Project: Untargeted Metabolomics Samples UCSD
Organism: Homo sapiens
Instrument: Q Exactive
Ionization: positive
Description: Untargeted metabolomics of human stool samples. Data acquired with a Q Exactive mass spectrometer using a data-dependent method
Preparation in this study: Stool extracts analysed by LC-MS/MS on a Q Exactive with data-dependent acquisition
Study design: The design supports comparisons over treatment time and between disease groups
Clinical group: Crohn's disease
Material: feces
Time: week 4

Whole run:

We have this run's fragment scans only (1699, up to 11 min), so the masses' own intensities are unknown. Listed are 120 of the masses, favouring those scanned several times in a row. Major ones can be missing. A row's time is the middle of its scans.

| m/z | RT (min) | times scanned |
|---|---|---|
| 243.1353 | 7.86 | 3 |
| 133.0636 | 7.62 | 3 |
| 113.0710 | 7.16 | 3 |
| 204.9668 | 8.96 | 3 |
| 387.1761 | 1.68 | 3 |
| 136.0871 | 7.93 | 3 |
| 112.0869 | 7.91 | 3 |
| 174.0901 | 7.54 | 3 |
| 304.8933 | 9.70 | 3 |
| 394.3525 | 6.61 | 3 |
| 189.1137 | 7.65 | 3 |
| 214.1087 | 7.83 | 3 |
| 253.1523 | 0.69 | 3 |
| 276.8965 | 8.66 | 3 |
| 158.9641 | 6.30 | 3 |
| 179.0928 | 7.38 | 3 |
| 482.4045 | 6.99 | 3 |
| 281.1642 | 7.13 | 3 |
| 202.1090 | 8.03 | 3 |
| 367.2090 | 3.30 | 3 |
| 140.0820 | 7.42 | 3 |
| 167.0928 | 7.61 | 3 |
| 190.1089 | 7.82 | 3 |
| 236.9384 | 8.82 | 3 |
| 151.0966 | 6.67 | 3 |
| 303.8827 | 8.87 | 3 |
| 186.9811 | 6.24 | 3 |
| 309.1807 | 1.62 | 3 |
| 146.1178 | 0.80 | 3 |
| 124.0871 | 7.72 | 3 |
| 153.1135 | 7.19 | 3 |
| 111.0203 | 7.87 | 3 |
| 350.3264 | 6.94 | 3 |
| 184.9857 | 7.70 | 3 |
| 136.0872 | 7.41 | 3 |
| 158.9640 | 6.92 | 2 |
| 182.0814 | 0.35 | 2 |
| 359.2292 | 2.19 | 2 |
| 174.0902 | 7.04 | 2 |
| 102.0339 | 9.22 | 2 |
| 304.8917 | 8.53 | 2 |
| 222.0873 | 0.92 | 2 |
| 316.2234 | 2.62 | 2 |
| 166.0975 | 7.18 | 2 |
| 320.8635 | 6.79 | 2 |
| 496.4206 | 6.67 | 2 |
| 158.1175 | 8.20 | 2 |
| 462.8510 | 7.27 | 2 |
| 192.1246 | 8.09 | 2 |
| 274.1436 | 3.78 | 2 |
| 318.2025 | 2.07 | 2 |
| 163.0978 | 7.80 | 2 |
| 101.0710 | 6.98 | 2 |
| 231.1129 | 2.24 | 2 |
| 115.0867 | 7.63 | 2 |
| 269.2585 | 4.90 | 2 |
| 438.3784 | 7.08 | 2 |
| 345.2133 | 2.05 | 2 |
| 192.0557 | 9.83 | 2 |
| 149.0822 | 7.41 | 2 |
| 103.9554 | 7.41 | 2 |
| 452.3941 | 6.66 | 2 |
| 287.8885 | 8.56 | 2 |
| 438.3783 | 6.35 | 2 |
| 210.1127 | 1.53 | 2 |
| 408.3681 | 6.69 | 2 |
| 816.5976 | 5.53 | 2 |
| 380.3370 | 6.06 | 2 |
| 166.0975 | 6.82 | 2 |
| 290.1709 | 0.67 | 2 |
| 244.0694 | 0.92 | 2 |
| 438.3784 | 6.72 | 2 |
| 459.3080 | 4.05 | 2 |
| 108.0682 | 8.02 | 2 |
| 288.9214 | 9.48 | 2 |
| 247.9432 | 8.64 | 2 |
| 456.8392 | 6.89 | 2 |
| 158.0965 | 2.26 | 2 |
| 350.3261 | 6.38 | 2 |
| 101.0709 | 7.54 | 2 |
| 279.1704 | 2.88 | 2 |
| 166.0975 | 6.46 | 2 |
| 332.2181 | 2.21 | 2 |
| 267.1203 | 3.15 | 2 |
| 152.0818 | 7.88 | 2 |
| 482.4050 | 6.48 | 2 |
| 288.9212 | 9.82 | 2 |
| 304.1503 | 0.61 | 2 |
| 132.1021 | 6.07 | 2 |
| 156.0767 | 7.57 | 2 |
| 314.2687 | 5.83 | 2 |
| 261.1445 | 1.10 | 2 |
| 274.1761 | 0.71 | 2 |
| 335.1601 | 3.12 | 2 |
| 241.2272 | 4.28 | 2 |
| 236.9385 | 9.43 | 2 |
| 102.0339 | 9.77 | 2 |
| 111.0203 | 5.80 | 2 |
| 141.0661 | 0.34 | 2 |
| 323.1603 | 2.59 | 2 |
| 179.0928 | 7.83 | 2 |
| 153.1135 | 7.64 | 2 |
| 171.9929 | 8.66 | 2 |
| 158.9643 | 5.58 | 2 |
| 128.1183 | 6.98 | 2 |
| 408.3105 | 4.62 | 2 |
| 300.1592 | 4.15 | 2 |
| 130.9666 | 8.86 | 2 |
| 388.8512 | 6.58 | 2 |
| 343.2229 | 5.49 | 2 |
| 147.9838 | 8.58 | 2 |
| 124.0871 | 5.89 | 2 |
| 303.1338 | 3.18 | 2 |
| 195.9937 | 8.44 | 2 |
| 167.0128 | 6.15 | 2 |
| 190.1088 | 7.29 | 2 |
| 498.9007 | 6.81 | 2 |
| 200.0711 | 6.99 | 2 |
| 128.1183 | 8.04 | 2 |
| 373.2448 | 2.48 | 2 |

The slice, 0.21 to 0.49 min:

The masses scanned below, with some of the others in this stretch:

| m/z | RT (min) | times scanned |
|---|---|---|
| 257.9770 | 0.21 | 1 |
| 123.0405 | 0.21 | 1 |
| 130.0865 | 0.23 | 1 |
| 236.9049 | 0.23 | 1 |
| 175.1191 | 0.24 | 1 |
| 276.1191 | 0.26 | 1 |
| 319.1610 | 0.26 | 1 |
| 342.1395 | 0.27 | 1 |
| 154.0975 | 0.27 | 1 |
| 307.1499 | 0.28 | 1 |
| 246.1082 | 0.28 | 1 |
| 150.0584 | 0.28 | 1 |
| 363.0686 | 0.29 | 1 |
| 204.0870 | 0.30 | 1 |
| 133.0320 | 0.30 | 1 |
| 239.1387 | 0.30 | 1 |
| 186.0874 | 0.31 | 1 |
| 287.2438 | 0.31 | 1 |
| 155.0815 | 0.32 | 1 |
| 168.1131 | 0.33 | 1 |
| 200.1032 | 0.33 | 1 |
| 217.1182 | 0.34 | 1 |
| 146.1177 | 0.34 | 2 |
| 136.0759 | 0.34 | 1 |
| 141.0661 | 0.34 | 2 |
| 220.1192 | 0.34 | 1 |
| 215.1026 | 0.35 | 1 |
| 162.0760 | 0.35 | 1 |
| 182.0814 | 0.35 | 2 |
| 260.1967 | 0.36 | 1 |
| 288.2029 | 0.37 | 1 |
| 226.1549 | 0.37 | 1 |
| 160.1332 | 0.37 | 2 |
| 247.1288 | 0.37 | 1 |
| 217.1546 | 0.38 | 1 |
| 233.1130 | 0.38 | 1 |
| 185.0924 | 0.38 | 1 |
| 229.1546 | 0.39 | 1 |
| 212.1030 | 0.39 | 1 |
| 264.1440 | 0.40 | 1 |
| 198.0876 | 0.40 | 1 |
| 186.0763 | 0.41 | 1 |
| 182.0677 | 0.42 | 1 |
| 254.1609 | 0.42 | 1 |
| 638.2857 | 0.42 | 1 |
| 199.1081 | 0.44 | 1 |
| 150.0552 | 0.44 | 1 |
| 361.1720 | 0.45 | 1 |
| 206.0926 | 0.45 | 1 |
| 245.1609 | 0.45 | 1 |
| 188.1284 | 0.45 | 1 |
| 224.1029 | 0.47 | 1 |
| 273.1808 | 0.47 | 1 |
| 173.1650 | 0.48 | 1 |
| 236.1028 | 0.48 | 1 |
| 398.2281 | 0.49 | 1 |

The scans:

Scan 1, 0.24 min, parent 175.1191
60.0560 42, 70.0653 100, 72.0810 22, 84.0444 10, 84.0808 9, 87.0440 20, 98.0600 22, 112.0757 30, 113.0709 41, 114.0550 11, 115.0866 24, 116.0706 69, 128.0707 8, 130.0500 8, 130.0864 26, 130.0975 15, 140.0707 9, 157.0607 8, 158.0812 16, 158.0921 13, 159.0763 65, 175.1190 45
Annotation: Ion formula C6H15N4O2+; adduct and structure open. Likely class: Carboxylic acids and derivatives. Possibly formed in the source.
Fragment ions:
  175.1190 = C6H15N4O2+ (precursor)
  158.0921 = C6H12N3O2+ (NH3 lost)
  130.0975 = C5H12N3O+ (CH3NO lost)
  116.0706 = C5H10NO2+ (CH5N3 lost)
  115.0866 = C5H11N2O+ (CH4N2O lost)
  114.0550 = C5H8NO2+ (CH7N3 lost)
  113.0709 = C5H9N2O+ (CH6N2O lost)
  98.0600 = C5H8NO+ (CH7N3O lost)
  87.0440 = C4H7O2+ (C2H8N4 lost)
  84.0808 = C5H10N+ (CH5N3O2 lost)
  84.0444 = C4H6NO+ (C2H9N3O lost)
  72.0810 = C4H10N+ (C2H5N3O2 lost)
  70.0653 = C4H8N+ (C2H7N3O2 lost)

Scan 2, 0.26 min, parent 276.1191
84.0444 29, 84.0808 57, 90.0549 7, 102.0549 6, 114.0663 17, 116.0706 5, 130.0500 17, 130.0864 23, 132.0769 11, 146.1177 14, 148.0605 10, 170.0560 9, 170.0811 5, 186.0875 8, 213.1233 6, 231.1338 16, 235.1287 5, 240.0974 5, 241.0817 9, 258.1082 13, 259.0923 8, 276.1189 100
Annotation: Best ion formula, uncertain: C10H18N3O6+. Likely class: Carboxylic acids and derivatives.
Fragment ions:
  276.1189 = C10H18N3O6+ (precursor)
  259.0923 = C10H15N2O6+ (NH3 lost)
  258.1082 = C10H16N3O5+ (H2O lost)
  241.0817 = C10H13N2O5+ (H2O + NH3 lost)
  240.0974 = C10H14N3O4+ (2 H2O lost)
  186.0875 = C7H12N3O3+ (C3H6O3 lost)
  170.0811 = C8H12NO3+ (C2H6N2O3 lost)
  170.0560 = C6H8N3O3+ (C4H10O3 lost)
  148.0605 = C5H10NO4+ (C5H8N2O2 lost)
  146.1177 = C7H16NO2+ (C3H2N2O4 lost)
  132.0769 = C4H10N3O2+ (C6H8O4 lost)
  130.0864 = C6H12NO2+ (C4H6N2O4 lost)
  130.0500 = C5H8NO3+ (C5H10N2O3 lost)
  114.0663 = C4H8N3O+ (C6H10O5 lost)
  102.0549 = C4H8NO2+ (C6H10N2O4 lost)
  90.0549 = C3H8NO2+ (C7H10N2O4 lost)
  84.0808 = C5H10N+ (C5H8N2O6 lost)
  84.0444 = C4H6NO+ (C6H12N2O5 lost)

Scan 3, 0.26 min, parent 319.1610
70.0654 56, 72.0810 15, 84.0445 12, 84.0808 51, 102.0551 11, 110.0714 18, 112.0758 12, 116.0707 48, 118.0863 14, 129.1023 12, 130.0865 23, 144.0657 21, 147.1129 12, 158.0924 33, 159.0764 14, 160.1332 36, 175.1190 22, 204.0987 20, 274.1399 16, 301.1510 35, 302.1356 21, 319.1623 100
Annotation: Likely formula C12H22N4O6 ([M+H]+, ion C12H23N4O6+). Likely class: Carboxylic acids and derivatives.
Possible structures for C12H22N4O6 [M+H]+ (probability):
  N=C(NCCCC(N)C(=O)O)NC(CCCC(=O)O)C(=O)O, p=0.23
  N=C(N)NCCCC(NC(CCCC(=O)O)C(=O)O)C(=O)O, p=0.04
  none of these, p=0.73
Fragment ions:
  319.1623 = C12H23N4O6+ (precursor)
  302.1356 = C12H20N3O6+ (NH3 lost)
  301.1510 = C12H21N4O5+ (H2O lost)
  274.1399 = C11H20N3O5+ (CH3NO lost)
  204.0987 = C7H14N3O4+ (C5H9NO2 lost)
  175.1190 = C6H15N4O2+ (C6H8O4 lost)
  160.1332 = C8H18NO2+ (C4H5N3O4 lost)
  159.0764 = C6H11N2O3+ (C6H12N2O3 lost)
  158.0924 = C6H12N3O2+ (C6H11NO4 lost)
  147.1129 = C6H15N2O2+ (C6H8N2O4 lost)
  144.0657 = C6H10NO3+ (C6H13N3O3 lost)
  130.0865 = C6H12NO2+ (C6H11N3O4 lost)
  129.1023 = C6H13N2O+ (C6H10N2O5 lost)
  118.0863 = C5H12NO2+
  116.0707 = C5H10NO2+
  112.0758 = C6H10NO+
  110.0714 = C5H8N3+
  102.0551 = C4H8NO2+
  84.0808 = C5H10N+
  84.0445 = C4H6NO+
  72.0810 = C4H10N+
  70.0654 = C4H8N+

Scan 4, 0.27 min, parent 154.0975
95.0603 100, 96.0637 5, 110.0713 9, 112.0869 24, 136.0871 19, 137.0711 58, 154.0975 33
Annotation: Ion formula C7H12N3O+; adduct and structure open.
Fragment ions:
  154.0975 = C7H12N3O+ (precursor)
  137.0711 = C7H9N2O+ (NH3 lost)
  136.0871 = C7H10N3+ (H2O lost)
  112.0869 = C5H10N3+ (C2H2O lost)
  110.0713 = C5H8N3+ (C2H4O lost)
  95.0603 = C5H7N2+ (C2H5NO lost)

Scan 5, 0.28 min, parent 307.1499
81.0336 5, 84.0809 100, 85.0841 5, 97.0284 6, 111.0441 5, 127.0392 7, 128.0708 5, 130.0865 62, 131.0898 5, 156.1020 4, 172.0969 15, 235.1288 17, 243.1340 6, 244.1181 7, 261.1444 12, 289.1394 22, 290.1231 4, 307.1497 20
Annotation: Likely formula C12H22N2O7 ([M+H]+, ion C12H23N2O7+). Likely class: Carboxylic acids and derivatives.
Fragment ions:
  307.1497 = C12H23N2O7+ (precursor)
  290.1231 = C12H20NO7+ (NH3 lost)
  289.1394 = C12H21N2O6+ (H2O lost)
  261.1444 = C11H21N2O5+ (CH2O2 lost)
  244.1181 = C11H18NO5+ (CH5NO2 lost)
  243.1340 = C11H19N2O4+ (CH2O2 + H2O lost)
  235.1288 = C9H19N2O5+ (C3H4O2 lost)
  172.0969 = C8H14NO3+ (C4H9NO4 lost)
  156.1020 = C8H14NO2+ (C4H9NO5 lost)
  130.0865 = C6H12NO2+ (C6H11NO5 lost)
  128.0708 = C6H10NO2+ (C6H13NO5 lost)
  127.0392 = C6H7O3+ (C6H16N2O4 lost)
  111.0441 = C6H7O2+ (C6H16N2O5 lost)
  97.0284 = C5H5O2+
  84.0809 = C5H10N+
  81.0336 = C5H5O+

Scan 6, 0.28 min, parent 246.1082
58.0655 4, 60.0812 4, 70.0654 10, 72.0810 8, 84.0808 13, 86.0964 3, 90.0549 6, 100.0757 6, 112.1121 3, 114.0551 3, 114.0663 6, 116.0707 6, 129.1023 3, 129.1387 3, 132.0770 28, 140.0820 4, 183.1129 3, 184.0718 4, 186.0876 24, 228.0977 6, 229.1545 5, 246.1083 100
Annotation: Ion formula C9H16N3O5+; adduct and structure open.
Fragment ions:
  246.1083 = C9H16N3O5+ (precursor)
  228.0977 = C9H14N3O4+ (H2O lost)
  186.0876 = C7H12N3O3+ (C2H4O2 lost)
  184.0718 = C7H10N3O3+ (C2H6O2 lost)
  140.0820 = C6H10N3O+ (C3H6O4 lost)
  132.0770 = C4H10N3O2+ (C5H6O3 lost)
  129.1023 = C6H13N2O+ (C3H3NO4 lost)
  116.0707 = C5H10NO2+ (C4H6N2O3 lost)
  114.0663 = C4H8N3O+ (C5H8O4 lost)
  114.0551 = C5H8NO2+ (C4H8N2O3 lost)
  112.1121 = C7H14N+ (C2H2N2O5 lost)
  100.0757 = C5H10NO+ (C4H6N2O4 lost)
  90.0549 = C3H8NO2+ (C6H8N2O3 lost)
  86.0964 = C5H12N+ (C4H4N2O5 lost)
  84.0808 = C5H10N+ (C4H6N2O5 lost)
  72.0810 = C4H10N+ (C5H6N2O5 lost)
  70.0654 = C4H8N+ (C5H8N2O5 lost)
  60.0812 = C3H10N+ (C6H6N2O5 lost)
  58.0655 = C3H8N+ (C6H8N2O5 lost)

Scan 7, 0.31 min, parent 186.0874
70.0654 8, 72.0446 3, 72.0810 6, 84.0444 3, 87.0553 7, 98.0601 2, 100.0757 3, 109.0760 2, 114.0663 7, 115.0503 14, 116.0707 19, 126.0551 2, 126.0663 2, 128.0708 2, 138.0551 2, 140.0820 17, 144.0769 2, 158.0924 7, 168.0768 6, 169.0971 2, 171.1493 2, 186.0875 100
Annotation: Best ion formula, uncertain: C7H12N3O3+.
Fragment ions:
  186.0875 = C7H12N3O3+ (precursor)
  168.0768 = C7H10N3O2+ (H2O lost)
  158.0924 = C6H12N3O2+ (CO lost)
  144.0769 = C5H10N3O2+ (C2H2O lost)
  140.0820 = C6H10N3O+ (CH2O2 lost)
  128.0708 = C6H10NO2+ (CH2N2O lost)
  126.0663 = C5H8N3O+ (C2H4O2 lost)
  126.0551 = C6H8NO2+ (CH4N2O lost)
  116.0707 = C5H10NO2+ (C2H2N2O lost)
  115.0503 = C4H7N2O2+ (C3H5NO lost)
  114.0663 = C4H8N3O+ (C3H4O2 lost)
  109.0760 = C6H9N2+ (CH3NO3 lost)
  100.0757 = C5H10NO+ (C2H2N2O2 lost)
  98.0601 = C5H8NO+ (C2H4N2O2 lost)
  87.0553 = C3H7N2O+ (C4H5NO2 lost)
  84.0444 = C4H6NO+ (C3H6N2O2 lost)
  72.0810 = C4H10N+ (C3H2N2O3 lost)
  72.0446 = C3H6NO+ (C4H6N2O2 lost)
  70.0654 = C4H8N+ (C3H4N2O3 lost)

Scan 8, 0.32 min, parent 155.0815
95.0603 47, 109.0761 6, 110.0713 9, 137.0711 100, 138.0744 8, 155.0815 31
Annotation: Likely formula C7H10N2O2 ([M+H]+, ion C7H11N2O2+).
Possible structures for C7H10N2O2 [M+H]+ (probability):
  3-(1-methylimidazol-4-yl)propanoic acid, Cn1cnc(CCC(=O)O)c1, p=0.10
  none of these, p=0.90
Fragment ions:
  155.0815 = C7H11N2O2+ (precursor)
  137.0711 = C7H9N2O+ (H2O lost)
  109.0761 = C6H9N2+ (CH2O2 lost)
  95.0603 = C5H7N2+ (C2H4O2 lost)

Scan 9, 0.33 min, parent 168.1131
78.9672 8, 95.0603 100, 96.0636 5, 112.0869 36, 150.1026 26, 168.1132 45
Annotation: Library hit: CCC(=O)NCCc1c[nH]cn1; C8H13N3O; [M+H]+. Isomers are not excluded.
Fragment ions:
  168.1132 = C8H14N3O+ (precursor)
  150.1026 = C8H12N3+ (H2O lost)
  112.0869 = C5H10N3+ (*NCCc1c[nH]cn1)
  95.0603 = C5H7N2+ (*CCc1c[nH]cn1)

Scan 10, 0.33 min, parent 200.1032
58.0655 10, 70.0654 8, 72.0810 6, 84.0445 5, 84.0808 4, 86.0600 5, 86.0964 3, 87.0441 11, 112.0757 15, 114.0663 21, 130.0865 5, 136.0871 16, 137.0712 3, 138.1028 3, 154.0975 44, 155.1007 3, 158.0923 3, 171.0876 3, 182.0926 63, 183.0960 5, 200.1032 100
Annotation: Likely formula C8H13N3O3 ([M+H]+, ion C8H14N3O3+).
Fragment ions:
  200.1032 = C8H14N3O3+ (precursor)
  182.0926 = C8H12N3O2+ (H2O lost)
  158.0923 = C6H12N3O2+ (C2H2O lost)
  154.0975 = C7H12N3O+ (CH2O2 lost)
  138.1028 = C7H12N3+ (CH2O3 lost)
  137.0712 = C7H9N2O+ (CH5NO2 lost)
  136.0871 = C7H10N3+ (CH2O2 + H2O lost)
  130.0865 = C6H12NO2+ (C2H2N2O lost)
  114.0663 = C4H8N3O+ (C4H6O2 lost)
  112.0757 = C6H10NO+ (C2H4N2O2 lost)
  87.0441 = C4H7O2+ (C4H7N3O lost)
  86.0964 = C5H12N+ (C3H2N2O3 lost)
  86.0600 = C4H8NO+ (C4H6N2O2 lost)
  84.0808 = C5H10N+ (C3H4N2O3 lost)
  84.0445 = C4H6NO+ (C4H8N2O2 lost)
  72.0810 = C4H10N+ (C4H4N2O3 lost)
  70.0654 = C4H8N+ (C4H6N2O3 lost)
  58.0655 = C3H8N+ (C5H6N2O3 lost)

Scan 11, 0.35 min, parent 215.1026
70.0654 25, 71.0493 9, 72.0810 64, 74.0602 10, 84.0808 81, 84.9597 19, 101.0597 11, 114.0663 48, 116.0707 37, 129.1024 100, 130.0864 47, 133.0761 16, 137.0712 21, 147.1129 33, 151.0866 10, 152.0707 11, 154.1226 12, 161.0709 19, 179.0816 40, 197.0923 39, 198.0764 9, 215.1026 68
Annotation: Likely formula C9H14N2O4 ([M+H]+, ion C9H15N2O4+).
Possible structures for C9H14N2O4 [M+H]+ (probability):
  1-(5-methylpyrazin-2-yl)butane-1,2,3,4-tetrol, Cc1cnc(C(O)C(O)C(O)CO)cn1, p=0.06
  1-(6-methylpyrazin-2-yl)butane-1,2,3,4-tetrol, Cc1cncc(C(O)C(O)C(O)CO)n1, p=0.04
  none of these, p=0.90
Fragment ions:
  215.1026 = C9H15N2O4+ (precursor)
  198.0764 = C9H12NO4+ (NH3 lost)
  197.0923 = C9H13N2O3+ (H2O lost)
  179.0816 = C9H11N2O2+ (2 H2O lost)
  161.0709 = C9H9N2O+ (3 H2O lost)
  152.0707 = C8H10NO2+ (CH5NO2 lost)
  151.0866 = C8H11N2O+ (CH2O2 + H2O lost)
  137.0712 = C7H9N2O+ (C2H6O3 lost)
  133.0761 = C8H9N2+
  130.0864 = C6H12NO2+ (C3H3NO2 lost)
  129.1024 = C6H13N2O+ (C3H2O3 lost)
  116.0707 = C5H10NO2+ (C4H5NO2 lost)
  101.0597 = C5H9O2+ (C4H6N2O2 lost)
  84.0808 = C5H10N+ (C4H5NO4 lost)
  74.0602 = C3H8NO+ (C6H7NO3 lost)
  72.0810 = C4H10N+ (C5H5NO4 lost)
  71.0493 = C4H7O+ (C5H8N2O3 lost)
  70.0654 = C4H8N+ (C5H7NO4 lost)

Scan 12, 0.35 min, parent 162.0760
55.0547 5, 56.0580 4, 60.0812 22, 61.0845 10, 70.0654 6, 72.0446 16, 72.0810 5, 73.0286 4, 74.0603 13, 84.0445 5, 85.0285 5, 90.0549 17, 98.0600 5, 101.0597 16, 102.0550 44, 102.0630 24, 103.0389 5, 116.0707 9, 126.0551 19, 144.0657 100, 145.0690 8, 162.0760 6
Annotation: Ion formula C6H12NO4+; adduct and structure open.
Fragment ions:
  162.0760 = C6H12NO4+ (precursor)
  144.0657 = C6H10NO3+ (H2O lost)
  126.0551 = C6H8NO2+ (2 H2O lost)
  116.0707 = C5H10NO2+ (CH2O2 lost)
  103.0389 = C4H7O3+ (C2H5NO lost)
  102.0550 = C4H8NO2+ (C2H4O2 lost)
  101.0597 = C5H9O2+ (CH3NO2 lost)
  98.0600 = C5H8NO+ (CH2O2 + H2O lost)
  90.0549 = C3H8NO2+ (C3H4O2 lost)
  85.0285 = C4H5O2+ (C2H7NO2 lost)
  84.0445 = C4H6NO+ (C2H6O3 lost)
  74.0603 = C3H8NO+ (C3H4O3 lost)
  73.0286 = C3H5O2+ (C3H7NO2 lost)
  72.0810 = C4H10N+ (C2H2O4 lost)
  72.0446 = C3H6NO+ (C3H6O3 lost)
  70.0654 = C4H8N+ (C2H4O4 lost)
  60.0812 = C3H10N+ (C3H2O4 lost)
  55.0547 = C4H7+ (C2H5NO4 lost)

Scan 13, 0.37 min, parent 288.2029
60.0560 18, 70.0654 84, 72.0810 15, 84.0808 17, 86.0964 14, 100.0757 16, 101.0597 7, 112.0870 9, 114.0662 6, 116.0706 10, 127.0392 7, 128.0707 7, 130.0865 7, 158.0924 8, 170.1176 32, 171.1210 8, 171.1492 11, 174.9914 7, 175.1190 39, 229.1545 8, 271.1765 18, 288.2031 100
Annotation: Likely formula C12H25N5O3 ([M+H]+, ion C12H26N5O3+). Likely class: Carboxylic acids and derivatives.
Possible structures for C12H25N5O3 [M+H]+ (probability):
  Arginylleucine, CC(C)CC(NC(=O)C(N)CCCNC(=N)N)C(=O)O, p=0.07
  CCC(C)C(NC(=O)C(N)CCCN=C(N)N)C(=O)O, p=0.06
  none of these, p=0.87
Fragment ions:
  288.2031 = C12H26N5O3+ (precursor)
  271.1765 = C12H23N4O3+ (NH3 lost)
  229.1545 = C11H21N2O3+ (CH5N3 lost)
  175.1190 = C6H15N4O2+ (C6H11NO lost)
  171.1492 = C9H19N2O+ (C3H7N3O2 lost)
  170.1176 = C9H16NO2+ (C3H10N4O lost)
  158.0924 = C6H12N3O2+ (C6H14N2O lost)
  130.0865 = C6H12NO2+ (C6H14N4O lost)
  128.0707 = C6H10NO2+ (C6H16N4O lost)
  127.0392 = C6H7O3+ (C6H19N5 lost)
  116.0706 = C5H10NO2+ (C7H16N4O lost)
  114.0662 = C4H8N3O+ (C8H18N2O2 lost)
  112.0870 = C5H10N3+ (C7H16N2O3 lost)
  101.0597 = C5H9O2+ (C7H17N5O lost)
  100.0757 = C5H10NO+ (C7H16N4O2 lost)
  86.0964 = C5H12N+
  84.0808 = C5H10N+
  72.0810 = C4H10N+
  70.0654 = C4H8N+

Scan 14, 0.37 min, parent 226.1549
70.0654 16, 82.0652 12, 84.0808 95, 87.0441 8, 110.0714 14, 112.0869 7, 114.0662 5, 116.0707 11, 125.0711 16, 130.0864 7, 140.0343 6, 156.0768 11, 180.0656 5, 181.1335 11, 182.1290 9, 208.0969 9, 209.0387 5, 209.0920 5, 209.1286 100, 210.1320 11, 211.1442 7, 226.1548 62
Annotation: Likely formula C11H19N3O2 ([M+H]+, ion C11H20N3O2+).
Possible structures for C11H19N3O2 [M+H]+ (probability):
  NCCCCC1NC(=O)C2CCCN2C1=O, p=0.11
  1-[(2R)-piperidine-2-carbonyl]pyrrolidine-2-carboxamide, NC(=O)C1CCCN1C(=O)C1CCCCN1, p=0.05
  none of these, p=0.84
Fragment ions:
  226.1548 = C11H20N3O2+ (precursor)
  209.1286 = C11H17N2O2+ (NH3 lost)
  182.1290 = C9H16N3O+ (C2H4O lost)
  181.1335 = C10H17N2O+ (CH3NO lost)
  156.0768 = C6H10N3O2+ (C5H10 lost)
  130.0864 = C6H12NO2+ (C5H8N2 lost)
  125.0711 = C6H9N2O+ (C5H11NO lost)
  116.0707 = C5H10NO2+ (C6H10N2 lost)
  114.0662 = C4H8N3O+ (C7H12O lost)
  112.0869 = C5H10N3+ (C6H10O2 lost)
  110.0714 = C5H8N3+ (C6H12O2 lost)
  87.0441 = C4H7O2+ (C7H13N3 lost)
  84.0808 = C5H10N+ (C6H10N2O2 lost)
  82.0652 = C5H8N+ (C6H12N2O2 lost)
  70.0654 = C4H8N+ (C7H12N2O2 lost)

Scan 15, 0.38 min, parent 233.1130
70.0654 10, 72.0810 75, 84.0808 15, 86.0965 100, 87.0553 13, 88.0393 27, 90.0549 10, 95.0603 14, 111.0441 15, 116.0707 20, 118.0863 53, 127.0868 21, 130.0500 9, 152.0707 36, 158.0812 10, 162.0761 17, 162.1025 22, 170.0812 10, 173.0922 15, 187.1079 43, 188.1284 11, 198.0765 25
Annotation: Likely formula C9H16N2O5 ([M+H]+, ion C9H17N2O5+). Likely class: Carboxylic acids and derivatives.
Possible structures for C9H16N2O5 [M+H]+ (probability):
  Aspartyl-Valine, CC(C)C(NC(=O)C(N)CC(=O)O)C(=O)O, p=0.18
  none of these, p=0.82
Fragment ions:
  198.0765 = C9H12NO4+ (H2O + NH3 lost)
  187.1079 = C8H15N2O3+ (CH2O2 lost)
  173.0922 = C7H13N2O3+ (C2H4O2 lost)
  170.0812 = C8H12NO3+ (CH5NO2 lost)
  162.0761 = C6H12NO4+ (C3H5NO lost)
  158.0812 = C7H12NO3+ (C2H5NO2 lost)
  152.0707 = C8H10NO2+
  130.0500 = C5H8NO3+ (C4H9NO2 lost)
  127.0868 = C6H11N2O+ (C3H6O4 lost)
  118.0863 = C5H12NO2+ (C4H5NO3 lost)
  116.0707 = C5H10NO2+ (C4H7NO3 lost)
  111.0441 = C6H7O2+ (C3H10N2O3 lost)
  95.0603 = C5H7N2+ (C4H10O5 lost)
  90.0549 = C3H8NO2+ (C6H9NO3 lost)
  88.0393 = C3H6NO2+ (C6H11NO3 lost)
  87.0553 = C3H7N2O+ (C6H10O4 lost)
  86.0965 = C5H12N+ (C4H5NO5 lost)
  84.0808 = C5H10N+ (C4H7NO5 lost)
  72.0810 = C4H10N+ (C5H7NO5 lost)
  70.0654 = C4H8N+ (C5H9NO5 lost)

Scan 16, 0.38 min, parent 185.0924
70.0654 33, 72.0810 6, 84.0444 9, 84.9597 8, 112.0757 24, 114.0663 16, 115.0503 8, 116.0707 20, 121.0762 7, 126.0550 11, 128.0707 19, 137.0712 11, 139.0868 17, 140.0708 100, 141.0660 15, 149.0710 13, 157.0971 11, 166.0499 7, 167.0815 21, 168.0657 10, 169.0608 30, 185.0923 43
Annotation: Ion formula C8H13N2O3+; adduct and structure open.
Fragment ions:
  185.0923 = C8H13N2O3+ (precursor)
  169.0608 = C7H9N2O3+ (CH4 lost)
  168.0657 = C8H10NO3+ (NH3 lost)
  167.0815 = C8H11N2O2+ (H2O lost)
  157.0971 = C7H13N2O2+ (CO lost)
  149.0710 = C8H9N2O+ (2 H2O lost)
  141.0660 = C6H9N2O2+ (C2H4O lost)
  140.0708 = C7H10NO2+ (CH3NO lost)
  139.0868 = C7H11N2O+ (CH2O2 lost)
  137.0712 = C7H9N2O+ (CH4O2 lost)
  128.0707 = C6H10NO2+ (C2H3NO lost)
  126.0550 = C6H8NO2+ (C2H5NO lost)
  121.0762 = C7H9N2+ (CH2O2 + H2O lost)
  116.0707 = C5H10NO2+ (C3H3NO lost)
  115.0503 = C4H7N2O2+ (C4H6O lost)
  112.0757 = C6H10NO+ (C2H3NO2 lost)
  84.0444 = C4H6NO+ (C4H7NO2 lost)
  72.0810 = C4H10N+ (C4H3NO3 lost)
  70.0654 = C4H8N+ (C4H5NO3 lost)

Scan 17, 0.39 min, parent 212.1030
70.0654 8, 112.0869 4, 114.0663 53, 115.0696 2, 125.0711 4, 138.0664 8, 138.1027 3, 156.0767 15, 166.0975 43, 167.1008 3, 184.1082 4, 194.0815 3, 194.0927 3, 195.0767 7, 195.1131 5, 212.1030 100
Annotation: Likely formula C9H13N3O3 ([M+H]+, ion C9H14N3O3+).
Fragment ions:
  212.1030 = C9H14N3O3+ (precursor)
  195.0767 = C9H11N2O3+ (NH3 lost)
  194.0927 = C9H12N3O2+ (H2O lost)
  184.1082 = C8H14N3O2+ (CO lost)
  166.0975 = C8H12N3O+ (CH2O2 lost)
  156.0767 = C6H10N3O2+ (C3H4O lost)
  138.1027 = C7H12N3+ (C2H2O3 lost)
  138.0664 = C6H8N3O+ (C3H6O2 lost)
  125.0711 = C6H9N2O+ (C3H5NO2 lost)
  114.0663 = C4H8N3O+ (C5H6O2 lost)
  112.0869 = C5H10N3+ (C4H4O3 lost)
  70.0654 = C4H8N+ (C5H6N2O3 lost)

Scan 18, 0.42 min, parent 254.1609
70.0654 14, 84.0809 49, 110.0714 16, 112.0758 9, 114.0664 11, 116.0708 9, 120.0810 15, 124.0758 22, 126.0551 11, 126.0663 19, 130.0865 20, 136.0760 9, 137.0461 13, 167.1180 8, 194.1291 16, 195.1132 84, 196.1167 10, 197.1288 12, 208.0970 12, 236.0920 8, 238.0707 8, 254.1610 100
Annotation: Best ion formula, uncertain: C11H20N5O2+.
Fragment ions:
  254.1610 = C11H20N5O2+ (precursor)
  197.1288 = C10H17N2O2+ (CH3N3 lost)
  195.1132 = C10H15N2O2+ (CH5N3 lost)
  194.1291 = C10H16N3O+ (CH4N2O lost)
  167.1180 = C9H15N2O+ (C2H5N3O lost)
  137.0461 = C5H5N4O+ (C6H15NO lost)
  136.0760 = C8H10NO+ (C3H10N4O lost)
  130.0865 = C6H12NO2+ (C5H8N4 lost)
  126.0663 = C5H8N3O+ (C6H12N2O lost)
  126.0551 = C6H8NO2+ (C5H12N4 lost)
  124.0758 = C7H10NO+ (C4H10N4O lost)
  120.0810 = C8H10N+ (C3H10N4O2 lost)
  116.0708 = C5H10NO2+ (C6H10N4 lost)
  114.0664 = C4H8N3O+ (C7H12N2O lost)
  112.0758 = C6H10NO+ (C5H10N4O lost)
  110.0714 = C5H8N3+ (C6H12N2O2 lost)
  84.0809 = C5H10N+ (C6H10N4O2 lost)
  70.0654 = C4H8N+ (C7H12N4O2 lost)

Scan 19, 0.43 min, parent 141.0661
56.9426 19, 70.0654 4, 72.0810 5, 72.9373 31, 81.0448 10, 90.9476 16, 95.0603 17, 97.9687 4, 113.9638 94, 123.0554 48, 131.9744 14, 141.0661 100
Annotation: Best ion formula, uncertain: C6H9N2O2+.

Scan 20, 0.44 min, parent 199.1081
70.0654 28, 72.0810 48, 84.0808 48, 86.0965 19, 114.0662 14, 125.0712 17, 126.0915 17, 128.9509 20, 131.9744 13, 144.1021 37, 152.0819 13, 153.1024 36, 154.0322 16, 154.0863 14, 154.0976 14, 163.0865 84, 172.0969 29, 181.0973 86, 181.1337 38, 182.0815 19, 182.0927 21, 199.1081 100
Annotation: Likely formula C9H14N2O3 ([M+H]+, ion C9H15N2O3+).
Possible structures for C9H14N2O3 [M+H]+ (probability):
  2-Methyl-3-(2',3',4'-trihydroxybutyl)pyrazine, Cc1nccnc1CC(O)C(O)CO, p=0.08
  4-(6-methylpyrazin-2-yl)butane-1,2,3-triol, Cc1cncc(CC(O)C(O)CO)n1, p=0.04
  none of these, p=0.88
Fragment ions:
  199.1081 = C9H15N2O3+ (precursor)
  182.0815 = C9H12NO3+ (NH3 lost)
  181.0973 = C9H13N2O2+ (H2O lost)
  172.0969 = C8H14NO3+ (HCN lost)
  163.0865 = C9H11N2O+ (2 H2O lost)
  154.0863 = C8H12NO2+ (CH3NO lost)
  153.1024 = C8H13N2O+ (CH2O2 lost)
  144.1021 = C7H14NO2+ (C2HNO lost)
  126.0915 = C7H12NO+ (C2H3NO2 lost)
  125.0712 = C6H9N2O+ (C3H6O2 lost)
  86.0965 = C5H12N+ (C4H3NO3 lost)
  84.0808 = C5H10N+ (C4H5NO3 lost)
  72.0810 = C4H10N+ (C5H5NO3 lost)
  70.0654 = C4H8N+ (C5H7NO3 lost)

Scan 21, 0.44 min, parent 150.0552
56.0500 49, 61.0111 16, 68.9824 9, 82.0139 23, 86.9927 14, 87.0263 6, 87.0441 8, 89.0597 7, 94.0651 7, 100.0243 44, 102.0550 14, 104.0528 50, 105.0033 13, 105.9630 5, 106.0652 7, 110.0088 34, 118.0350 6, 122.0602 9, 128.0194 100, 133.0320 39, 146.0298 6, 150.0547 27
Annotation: Best ion formula, uncertain: C8H8NO2+. Possibly formed in the source. Much of the strong signal is not assigned to this ion.

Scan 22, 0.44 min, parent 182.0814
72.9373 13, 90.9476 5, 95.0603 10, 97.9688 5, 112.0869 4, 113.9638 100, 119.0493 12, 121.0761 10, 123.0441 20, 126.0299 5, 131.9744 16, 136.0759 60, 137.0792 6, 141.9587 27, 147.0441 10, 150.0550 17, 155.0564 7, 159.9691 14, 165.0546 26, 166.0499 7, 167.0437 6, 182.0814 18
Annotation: Comes out with scan 20, and the two masses fit one molecule, C9H14N2O3, as [M+H]+ there and [M+H-NH3]+ here. The ion is then C9H12NO3+.

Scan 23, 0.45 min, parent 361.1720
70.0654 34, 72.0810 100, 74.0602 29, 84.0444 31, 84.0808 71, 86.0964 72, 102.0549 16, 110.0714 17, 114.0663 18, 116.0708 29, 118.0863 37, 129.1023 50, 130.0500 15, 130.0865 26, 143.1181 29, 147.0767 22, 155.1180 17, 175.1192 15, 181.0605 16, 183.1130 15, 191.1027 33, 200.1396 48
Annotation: Likely formula C14H24N4O7 ([M+H]+, ion C14H25N4O7+).
Fragment ions:
  200.1396 = C9H18N3O2+ (C5H7NO5 lost)
  191.1027 = C7H15N2O4+ (C7H10N2O3 lost)
  183.1130 = C9H15N2O2+ (C5H10N2O5 lost)
  181.0605 = C8H9N2O3+ (C6H16N2O4 lost)
  175.1192 = C6H15N4O2+ (C8H10O5 lost)
  155.1180 = C8H15N2O+
  147.0767 = C5H11N2O3+
  143.1181 = C7H15N2O+
  130.0865 = C6H12NO2+
  130.0500 = C5H8NO3+
  129.1023 = C6H13N2O+
  118.0863 = C5H12NO2+
  116.0708 = C5H10NO2+
  114.0663 = C4H8N3O+
  110.0714 = C5H8N3+
  102.0549 = C4H8NO2+
  86.0964 = C5H12N+
  84.0808 = C5H10N+
  84.0444 = C4H6NO+
  74.0602 = C3H8NO+
  72.0810 = C4H10N+
  70.0654 = C4H8N+

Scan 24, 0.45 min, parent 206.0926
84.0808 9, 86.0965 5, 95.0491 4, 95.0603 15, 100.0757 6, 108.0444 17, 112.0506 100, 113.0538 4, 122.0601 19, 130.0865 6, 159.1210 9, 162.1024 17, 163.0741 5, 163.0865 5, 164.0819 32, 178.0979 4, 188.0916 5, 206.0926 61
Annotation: Best ion formula, uncertain: C10H12N3O2+.
Fragment ions:
  206.0926 = C10H12N3O2+ (precursor)
  178.0979 = C9H12N3O+ (CO lost)
  164.0819 = C8H10N3O+ (C2H2O lost)
  163.0865 = C9H11N2O+ (HNCO lost)
  162.1024 = C9H12N3+ (CO2 lost)
  122.0601 = C7H8NO+ (C3H4N2O lost)
  112.0506 = C4H6N3O+ (C6H6O lost)
  108.0444 = C6H6NO+ (C4H6N2O lost)
  95.0603 = C5H7N2+ (C5H5NO2 lost)
  95.0491 = C6H7O+ (C4H5N3O lost)

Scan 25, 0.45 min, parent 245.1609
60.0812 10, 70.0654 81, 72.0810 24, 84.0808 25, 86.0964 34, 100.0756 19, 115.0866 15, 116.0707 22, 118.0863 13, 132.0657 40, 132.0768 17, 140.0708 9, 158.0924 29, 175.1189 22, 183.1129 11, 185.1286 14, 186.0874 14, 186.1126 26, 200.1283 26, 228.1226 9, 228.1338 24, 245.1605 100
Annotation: Likely formula C10H20N4O3 ([M+H]+, ion C10H21N4O3+).
Fragment ions:
  245.1605 = C10H21N4O3+ (precursor)
  228.1338 = C10H18N3O3+ (NH3 lost)
  186.1126 = C9H16NO3+ (CH5N3 lost)
  186.0874 = C7H12N3O3+ (C3H9N lost)
  185.1286 = C9H17N2O2+ (CH4N2O lost)
  183.1129 = C9H15N2O2+ (CH6N2O lost)
  175.1189 = C6H15N4O2+ (C4H6O lost)
  158.0924 = C6H12N3O2+ (C4H9NO lost)
  140.0708 = C7H10NO2+ (C3H11N3O lost)
  132.0768 = C4H10N3O2+ (C6H11NO lost)
  132.0657 = C5H10NO3+ (C5H11N3 lost)
  118.0863 = C5H12NO2+ (C5H9N3O lost)
  116.0707 = C5H10NO2+ (C5H11N3O lost)
  115.0866 = C5H11N2O+ (C5H10N2O2 lost)
  100.0756 = C5H10NO+ (C5H11N3O2 lost)
  86.0964 = C5H12N+ (C5H9N3O3 lost)
  84.0808 = C5H10N+ (C5H11N3O3 lost)
  72.0810 = C4H10N+ (C6H11N3O3 lost)
  70.0654 = C4H8N+ (C6H13N3O3 lost)
  60.0812 = C3H10N+ (C7H11N3O3 lost)

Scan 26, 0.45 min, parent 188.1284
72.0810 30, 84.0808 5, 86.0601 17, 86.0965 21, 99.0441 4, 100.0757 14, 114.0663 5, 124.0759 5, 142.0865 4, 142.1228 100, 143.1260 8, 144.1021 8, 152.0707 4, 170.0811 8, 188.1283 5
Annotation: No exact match. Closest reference: a known compound, CCC=CC(=O)NC(C(=O)O)C(C)C ([M+H]+ 200.1281), shifted by -12.0000 (-C). Likely C9H17NO3, observed as [M+H]+. The scaffold is a hypothesis.
Fragment ions:
  188.1283 = C9H18NO3+ (precursor)
  144.1021 = C7H14NO2+ (C2H4O lost)
  142.1228 = C8H16NO+ (CH2O2 lost)
  142.0865 = C7H12NO2+ (C2H6O lost)
  124.0759 = C7H10NO+
  100.0757 = C5H10NO+ (C4H8O2 lost)
  86.0965 = C5H12N+ (C4H6O3 lost)
  86.0601 = C4H8NO+ (C5H10O2 lost)
  84.0808 = C5H10N+ (C4H8O3 lost)
  72.0810 = C4H10N+ (C5H8O3 lost)

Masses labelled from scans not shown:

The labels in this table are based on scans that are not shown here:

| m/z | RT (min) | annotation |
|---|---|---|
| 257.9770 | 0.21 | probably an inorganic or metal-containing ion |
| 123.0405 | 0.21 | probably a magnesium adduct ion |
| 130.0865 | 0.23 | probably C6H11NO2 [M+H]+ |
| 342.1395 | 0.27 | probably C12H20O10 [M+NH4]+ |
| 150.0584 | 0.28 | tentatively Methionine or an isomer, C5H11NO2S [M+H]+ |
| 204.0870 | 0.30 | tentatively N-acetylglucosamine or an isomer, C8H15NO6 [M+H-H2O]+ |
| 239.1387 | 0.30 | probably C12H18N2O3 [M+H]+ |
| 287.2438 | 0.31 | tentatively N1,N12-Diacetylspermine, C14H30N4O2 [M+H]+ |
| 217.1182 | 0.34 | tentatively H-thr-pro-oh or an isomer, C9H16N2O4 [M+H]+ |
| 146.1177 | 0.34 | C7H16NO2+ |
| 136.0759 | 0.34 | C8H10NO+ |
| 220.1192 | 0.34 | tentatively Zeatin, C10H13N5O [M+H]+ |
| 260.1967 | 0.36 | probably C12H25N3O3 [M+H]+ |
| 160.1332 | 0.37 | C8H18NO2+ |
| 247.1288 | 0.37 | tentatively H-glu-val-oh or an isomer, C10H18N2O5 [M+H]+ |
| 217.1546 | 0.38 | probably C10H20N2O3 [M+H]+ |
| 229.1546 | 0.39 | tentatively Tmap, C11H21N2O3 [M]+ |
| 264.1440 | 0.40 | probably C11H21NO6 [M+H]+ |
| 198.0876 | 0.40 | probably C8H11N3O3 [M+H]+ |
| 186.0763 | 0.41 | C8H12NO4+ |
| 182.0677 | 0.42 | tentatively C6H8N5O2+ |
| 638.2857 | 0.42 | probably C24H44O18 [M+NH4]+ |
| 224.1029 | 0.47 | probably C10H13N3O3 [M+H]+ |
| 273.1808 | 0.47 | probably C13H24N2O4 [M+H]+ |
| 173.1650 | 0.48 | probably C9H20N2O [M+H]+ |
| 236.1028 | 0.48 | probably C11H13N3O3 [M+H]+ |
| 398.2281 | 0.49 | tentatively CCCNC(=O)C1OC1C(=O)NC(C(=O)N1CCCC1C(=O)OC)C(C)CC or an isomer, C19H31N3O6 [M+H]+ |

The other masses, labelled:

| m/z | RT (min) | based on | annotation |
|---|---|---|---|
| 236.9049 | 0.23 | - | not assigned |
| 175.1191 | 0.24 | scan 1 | C6H15N4O2+ |
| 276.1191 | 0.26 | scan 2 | tentatively C10H18N3O6+ |
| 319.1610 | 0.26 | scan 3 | probably C12H22N4O6 [M+H]+ |
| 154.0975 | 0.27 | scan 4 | C7H12N3O+ |
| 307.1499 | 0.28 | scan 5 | probably C12H22N2O7 [M+H]+ |
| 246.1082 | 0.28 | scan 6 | C9H16N3O5+ |
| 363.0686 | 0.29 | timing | probably [M+K]+ of the molecule that gives 342.1395 (C12H20O10) |
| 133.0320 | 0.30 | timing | probably [M+H-NH3]+ of the molecule that gives 150.0584 (tentatively Methionine or an isomer) |
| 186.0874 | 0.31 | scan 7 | tentatively C7H12N3O3+ |
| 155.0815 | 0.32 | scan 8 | probably C7H10N2O2 [M+H]+ |
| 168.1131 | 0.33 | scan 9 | putatively CCC(=O)NCCc1c[nH]cn1, C8H13N3O [M+H]+ |
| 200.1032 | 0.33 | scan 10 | probably C8H13N3O3 [M+H]+ |
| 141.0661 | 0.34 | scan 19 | tentatively C6H9N2O2+ |
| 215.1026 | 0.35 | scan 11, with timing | probably [M+H-H2O]+ of the molecule that gives 233.1130 (C9H16N2O5) |
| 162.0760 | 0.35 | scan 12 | C6H12NO4+ |
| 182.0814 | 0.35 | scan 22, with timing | probably [M+H-NH3]+ of the molecule that gives 199.1081 (C9H14N2O3) |
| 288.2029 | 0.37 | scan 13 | probably C12H25N5O3 [M+H]+ |
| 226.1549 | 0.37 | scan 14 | probably C11H19N3O2 [M+H]+ |
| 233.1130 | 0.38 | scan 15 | probably C9H16N2O5 [M+H]+ |
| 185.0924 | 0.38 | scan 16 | C8H13N2O3+ |
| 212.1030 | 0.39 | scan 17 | probably C9H13N3O3 [M+H]+ |
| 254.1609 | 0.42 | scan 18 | tentatively C11H20N5O2+ |
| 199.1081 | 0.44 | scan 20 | probably C9H14N2O3 [M+H]+ |
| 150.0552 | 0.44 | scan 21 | tentatively C8H8NO2+ (the spectrum may be mixed) |
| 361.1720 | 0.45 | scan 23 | probably C14H24N4O7 [M+H]+ |
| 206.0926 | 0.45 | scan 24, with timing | probably [M+H-H2O]+ of the molecule that gives 224.1029 (C10H13N3O3) |
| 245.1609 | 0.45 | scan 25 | probably C10H20N4O3 [M+H]+ |
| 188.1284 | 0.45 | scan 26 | probably C9H17NO3 [M+H]+ |

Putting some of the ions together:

- At 0.27 min, 2 masses probably come from one molecule, C12H20O10: 342.1395 [M+NH4]+ and 363.0686 [M+K]+.
- At 0.28 min, 2 masses probably come from one molecule, tentatively Methionine or an isomer (C5H11NO2S): 150.0584 [M+H]+ and 133.0320 [M+H-NH3]+.
- At 0.38 min, 2 masses probably come from one molecule, C9H16N2O5: 233.1130 [M+H]+ and 215.1026 [M+H-H2O]+.
- At 0.44 min, 2 masses probably come from one molecule, C9H14N2O3: 199.1081 [M+H]+ and 182.0814 [M+H-NH3]+.
- At 0.47 min, 2 masses probably come from one molecule, C10H13N3O3: 224.1029 [M+H]+ and 206.0926 [M+H-H2O]+.